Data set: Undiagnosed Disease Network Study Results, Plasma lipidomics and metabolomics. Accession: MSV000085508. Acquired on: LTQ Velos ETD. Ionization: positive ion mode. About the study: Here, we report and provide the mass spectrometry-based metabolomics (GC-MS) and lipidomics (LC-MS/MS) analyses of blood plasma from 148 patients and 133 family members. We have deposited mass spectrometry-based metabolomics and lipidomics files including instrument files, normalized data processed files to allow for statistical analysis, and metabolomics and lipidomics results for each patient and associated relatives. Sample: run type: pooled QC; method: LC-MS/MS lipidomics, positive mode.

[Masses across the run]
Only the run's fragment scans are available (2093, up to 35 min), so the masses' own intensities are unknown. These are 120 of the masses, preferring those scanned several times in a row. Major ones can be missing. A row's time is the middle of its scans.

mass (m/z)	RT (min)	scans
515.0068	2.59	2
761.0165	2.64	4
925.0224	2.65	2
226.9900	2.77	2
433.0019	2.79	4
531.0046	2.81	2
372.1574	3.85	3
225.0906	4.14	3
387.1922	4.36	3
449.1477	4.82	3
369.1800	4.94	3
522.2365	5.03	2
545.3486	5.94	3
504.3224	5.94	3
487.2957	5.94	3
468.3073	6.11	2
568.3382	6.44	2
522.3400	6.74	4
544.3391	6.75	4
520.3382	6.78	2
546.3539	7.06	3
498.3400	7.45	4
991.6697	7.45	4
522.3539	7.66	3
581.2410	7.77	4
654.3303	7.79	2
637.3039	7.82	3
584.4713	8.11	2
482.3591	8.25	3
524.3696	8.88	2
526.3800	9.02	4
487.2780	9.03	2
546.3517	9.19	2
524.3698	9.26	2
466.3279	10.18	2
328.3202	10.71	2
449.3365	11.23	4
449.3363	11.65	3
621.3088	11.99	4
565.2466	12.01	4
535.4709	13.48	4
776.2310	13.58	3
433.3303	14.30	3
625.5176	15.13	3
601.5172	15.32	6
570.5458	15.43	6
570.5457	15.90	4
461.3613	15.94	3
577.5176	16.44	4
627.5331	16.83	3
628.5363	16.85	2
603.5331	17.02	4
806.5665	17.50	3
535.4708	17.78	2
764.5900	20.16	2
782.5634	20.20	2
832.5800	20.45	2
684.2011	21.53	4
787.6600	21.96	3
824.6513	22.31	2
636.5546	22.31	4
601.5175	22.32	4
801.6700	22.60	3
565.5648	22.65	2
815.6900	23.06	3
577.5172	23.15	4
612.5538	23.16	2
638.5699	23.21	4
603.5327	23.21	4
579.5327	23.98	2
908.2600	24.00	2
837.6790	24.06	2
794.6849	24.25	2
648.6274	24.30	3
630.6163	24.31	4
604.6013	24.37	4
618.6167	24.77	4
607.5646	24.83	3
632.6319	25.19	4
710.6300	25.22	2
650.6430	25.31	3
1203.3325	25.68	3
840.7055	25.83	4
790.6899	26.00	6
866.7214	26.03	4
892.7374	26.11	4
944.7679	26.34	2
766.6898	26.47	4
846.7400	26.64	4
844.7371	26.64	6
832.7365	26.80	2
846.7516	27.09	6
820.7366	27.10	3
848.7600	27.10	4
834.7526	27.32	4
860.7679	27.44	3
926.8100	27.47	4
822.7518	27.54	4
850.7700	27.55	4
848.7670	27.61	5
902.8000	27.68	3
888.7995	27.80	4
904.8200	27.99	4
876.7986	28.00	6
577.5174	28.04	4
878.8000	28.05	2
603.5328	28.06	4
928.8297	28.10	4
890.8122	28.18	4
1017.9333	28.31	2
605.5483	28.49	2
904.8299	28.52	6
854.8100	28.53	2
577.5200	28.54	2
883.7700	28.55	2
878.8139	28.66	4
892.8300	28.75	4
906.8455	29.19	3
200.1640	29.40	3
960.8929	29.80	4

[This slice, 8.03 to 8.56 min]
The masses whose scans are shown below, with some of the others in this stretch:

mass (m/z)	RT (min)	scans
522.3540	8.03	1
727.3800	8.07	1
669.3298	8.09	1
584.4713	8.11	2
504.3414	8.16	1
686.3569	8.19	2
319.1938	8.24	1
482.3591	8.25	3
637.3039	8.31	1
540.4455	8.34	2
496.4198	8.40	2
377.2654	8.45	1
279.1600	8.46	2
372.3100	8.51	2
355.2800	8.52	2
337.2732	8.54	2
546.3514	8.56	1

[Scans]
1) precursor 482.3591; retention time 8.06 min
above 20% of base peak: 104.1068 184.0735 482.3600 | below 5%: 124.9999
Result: Likely the lipid LPC O-16:0 (C24H52NO6P, [M+H]+).
Assigned peaks:
  m/z 482.3600 C24H53NO6P+ (precursor)
  m/z 184.0735 C5H15NO4P+
  m/z 124.9999 C2H6O4P+
  m/z 104.1068 C5H14NO+

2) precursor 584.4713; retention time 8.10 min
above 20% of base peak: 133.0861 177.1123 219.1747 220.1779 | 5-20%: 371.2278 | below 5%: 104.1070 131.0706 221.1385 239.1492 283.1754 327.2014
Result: C30H66NO9+; most likely C30H62O9 as [M+NH4]+. No structure assigned. Class: Organooxygen compounds.
Assigned peaks:
  m/z 371.2278 C16H35O9+
  m/z 327.2014 C14H31O8+
  m/z 219.1747 C15H23O+
  m/z 177.1123 C8H17O4+
  m/z 133.0861 C6H13O3+
Structure candidates for C30H62O9 [M+NH4]+, most likely first:
  CCCCCCCCCCCCCCOCCOCCOCCOCCOCCOCCOCCOCCO: 0.50
  none of these: 0.50

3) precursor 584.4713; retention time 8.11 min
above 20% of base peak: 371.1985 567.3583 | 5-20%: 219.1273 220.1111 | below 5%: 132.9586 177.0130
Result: Tentative composition C30H66NO9+. A better scan would help confirm this. Some main peaks are unassigned, so the spectrum may be mixed.

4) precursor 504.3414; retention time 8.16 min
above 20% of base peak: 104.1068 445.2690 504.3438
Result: Appears at about the same time as scan 1, and the two masses fit one molecule, C24H52NO6P, as [M+H]+ there and [M+Na]+ here. A weak lead: LPC O-16:0, C24H52NO6P, [M+Na]+.
Assigned peaks:
  m/z 504.3438 C24H52NNaO6P+ (precursor)
  m/z 445.2690 C21H43NaO6P+ (loss of C3H9N)
  m/z 104.1068 C5H14NO+

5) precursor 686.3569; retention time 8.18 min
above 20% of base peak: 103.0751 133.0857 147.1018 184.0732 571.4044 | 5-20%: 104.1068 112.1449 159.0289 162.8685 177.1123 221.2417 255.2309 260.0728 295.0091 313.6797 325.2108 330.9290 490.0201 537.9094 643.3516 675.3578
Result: Small ions: 159.0289 C6H7O5+, 147.1018 C7H15O3+, 133.0857 C6H13O3+, 104.1068 C5H14NO+, 103.0751 C5H11O2+. Often a marker: 133.0857 (polyethylene glycol unit); isomers are possible. No formula scored well. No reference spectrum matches.

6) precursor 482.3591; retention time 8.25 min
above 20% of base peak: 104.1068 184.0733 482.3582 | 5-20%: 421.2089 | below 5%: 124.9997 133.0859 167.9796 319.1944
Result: Likely the lipid LPC O-16:0 (C24H52NO6P, [M+H]+).
Assigned peaks:
  m/z 482.3582 C24H53NO6P+ (precursor)
  m/z 184.0733 C5H15NO4P+
  m/z 104.1068 C5H14NO+

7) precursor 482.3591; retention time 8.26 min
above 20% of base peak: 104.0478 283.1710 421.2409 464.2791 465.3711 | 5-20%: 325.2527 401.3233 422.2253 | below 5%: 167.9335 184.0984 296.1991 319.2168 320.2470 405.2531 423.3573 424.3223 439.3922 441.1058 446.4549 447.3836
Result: Tentative composition C24H53NO6P+. A better scan would help confirm this. Some main peaks are unassigned, so the spectrum may be mixed.

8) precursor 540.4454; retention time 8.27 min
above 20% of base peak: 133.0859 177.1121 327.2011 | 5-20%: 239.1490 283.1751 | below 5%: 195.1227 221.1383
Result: Tentatively CCCCCCCCCCCCCCOCCOCCOCCOCCOCCOCCOCCO or a related isomer (C28H58O8, [M+NH4]+). Class: Organooxygen compounds.
Assigned peaks:
  m/z 327.2011 C14H31O8+
  m/z 283.1751 C12H27O7+
  m/z 239.1490 C10H23O6+

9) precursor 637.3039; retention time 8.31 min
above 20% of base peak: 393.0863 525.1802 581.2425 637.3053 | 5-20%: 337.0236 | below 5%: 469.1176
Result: Neutral losses: C4H8 to 581.2425. Candidate ion formulas, none certain: C28H46N4NaO11+, score 0.35. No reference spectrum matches.

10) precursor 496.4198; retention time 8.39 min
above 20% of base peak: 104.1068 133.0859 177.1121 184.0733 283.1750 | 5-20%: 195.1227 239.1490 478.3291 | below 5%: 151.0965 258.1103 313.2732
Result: Small ions: 133.0859 C6H13O3+, 104.1068 C5H14NO+. Often a marker: 133.0859 (polyethylene glycol unit), 104.1068 (choline); isomers are possible. No formula scored well. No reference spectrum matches.

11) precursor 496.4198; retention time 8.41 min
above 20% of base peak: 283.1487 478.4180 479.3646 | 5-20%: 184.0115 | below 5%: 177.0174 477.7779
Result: Ion formula C26H58NO7+; adduct and structure open. A better scan would help confirm this. Some main peaks are unassigned, so the spectrum may be mixed.

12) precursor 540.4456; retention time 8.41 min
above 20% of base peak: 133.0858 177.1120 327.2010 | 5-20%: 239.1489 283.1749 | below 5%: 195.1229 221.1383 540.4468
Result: Tentatively CCCCCCCCCCCCCCOCCOCCOCCOCCOCCOCCOCCO or a related isomer (C28H58O8, [M+NH4]+). Class: Organooxygen compounds.
Assigned peaks:
  m/z 540.4468 C28H62NO8+ (precursor)
  m/z 327.2010 C14H31O8+
  m/z 283.1749 C12H27O7+
  m/z 239.1489 C10H23O6+

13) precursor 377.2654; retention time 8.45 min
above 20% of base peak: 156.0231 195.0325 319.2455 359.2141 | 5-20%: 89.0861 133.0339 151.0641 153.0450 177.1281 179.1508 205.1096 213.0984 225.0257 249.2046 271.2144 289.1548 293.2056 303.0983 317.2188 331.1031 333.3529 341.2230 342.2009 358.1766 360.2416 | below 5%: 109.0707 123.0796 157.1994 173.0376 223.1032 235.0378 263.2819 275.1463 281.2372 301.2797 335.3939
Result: Tentative composition C21H38NaO4+. This ion alone may not settle the call. Some main peaks are unassigned, so the spectrum may be mixed.

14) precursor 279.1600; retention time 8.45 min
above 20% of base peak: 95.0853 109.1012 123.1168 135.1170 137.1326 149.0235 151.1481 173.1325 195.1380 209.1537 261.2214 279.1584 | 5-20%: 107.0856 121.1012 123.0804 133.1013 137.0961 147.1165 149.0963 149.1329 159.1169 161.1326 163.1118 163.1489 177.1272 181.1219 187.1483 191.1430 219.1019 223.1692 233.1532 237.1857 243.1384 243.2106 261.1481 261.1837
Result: Neutral losses: 2 H2O to 243.1384. Small ions: 173.1325 C13H17+, 163.1118 C11H15O+, 161.1326 C12H17+, 159.1169 C12H15+, 151.1481 C11H19+, 149.1329 C11H17+, 149.0963 C10H13O+, 147.1165 C11H15+, 137.1326 C10H17+, 137.0961 C9H13O+, 135.1170 C10H15+, 133.1013 C10H13+, 123.1168 C9H15+, 123.0804 C8H11O+, 121.1012 C9H13+, 109.1012 C8H13+, 107.0856 C8H11+, 95.0853 C7H11+. No formula scored well. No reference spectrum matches.

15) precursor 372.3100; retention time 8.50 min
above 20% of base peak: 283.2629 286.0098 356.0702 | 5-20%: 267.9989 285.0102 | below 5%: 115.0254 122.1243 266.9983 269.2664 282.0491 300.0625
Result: Tentative composition C21H42NO4+. A better scan would help confirm this.
Assigned peaks:
  m/z 283.2629 C18H35O2+ (loss of C3H7NO2)

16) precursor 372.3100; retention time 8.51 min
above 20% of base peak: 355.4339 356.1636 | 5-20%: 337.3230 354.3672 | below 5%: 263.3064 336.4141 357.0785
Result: Tentative composition C21H42NO4+. Some main peaks are unassigned, so the spectrum may be mixed.

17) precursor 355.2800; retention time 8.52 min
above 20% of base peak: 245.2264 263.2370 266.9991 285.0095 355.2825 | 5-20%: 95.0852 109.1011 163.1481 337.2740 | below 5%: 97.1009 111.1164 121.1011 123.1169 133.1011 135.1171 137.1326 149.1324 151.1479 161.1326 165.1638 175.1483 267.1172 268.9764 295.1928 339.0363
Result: Likely siloxane background ion.

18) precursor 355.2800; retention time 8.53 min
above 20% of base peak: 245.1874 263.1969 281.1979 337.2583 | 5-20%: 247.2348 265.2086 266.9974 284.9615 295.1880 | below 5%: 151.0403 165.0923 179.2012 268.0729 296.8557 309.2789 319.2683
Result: Likely siloxane background ion. A better scan would help confirm this.

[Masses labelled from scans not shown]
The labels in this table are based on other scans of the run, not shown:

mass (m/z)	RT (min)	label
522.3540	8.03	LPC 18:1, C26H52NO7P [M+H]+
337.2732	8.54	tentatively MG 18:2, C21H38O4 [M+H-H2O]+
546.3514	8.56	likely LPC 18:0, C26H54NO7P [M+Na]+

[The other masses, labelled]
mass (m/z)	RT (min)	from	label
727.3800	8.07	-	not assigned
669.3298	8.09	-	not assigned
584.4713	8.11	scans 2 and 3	probably C30H62O9 [M+NH4]+
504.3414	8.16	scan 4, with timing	probably [M+Na]+ of the molecule that gives 482.3591 (likely LPC O-16:0)
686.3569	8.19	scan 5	not assigned
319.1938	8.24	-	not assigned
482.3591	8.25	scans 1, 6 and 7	likely LPC O-16:0, C24H52NO6P [M+H]+
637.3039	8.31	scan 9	not assigned
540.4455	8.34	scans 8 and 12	tentatively CCCCCCCCCCCCCCOCCOCCOCCOCCOCCOCCOCCO or an isomer, C28H58O8 [M+NH4]+, usually a lab contaminant
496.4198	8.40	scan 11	probably C26H58NO7+ (the spectrum may be mixed)
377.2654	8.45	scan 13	tentatively C21H38NaO4+ (the spectrum may be mixed)
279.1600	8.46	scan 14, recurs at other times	not assigned (perhaps background, or a peak's tail)
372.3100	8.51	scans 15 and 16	tentatively C21H42NO4+
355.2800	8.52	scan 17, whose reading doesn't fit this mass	not assigned

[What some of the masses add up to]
- At 8.25 min, 2 masses probably come from one molecule, likely LPC O-16:0 (C24H52NO6P): 482.3591 [M+H]+ and 504.3414 [M+Na]+.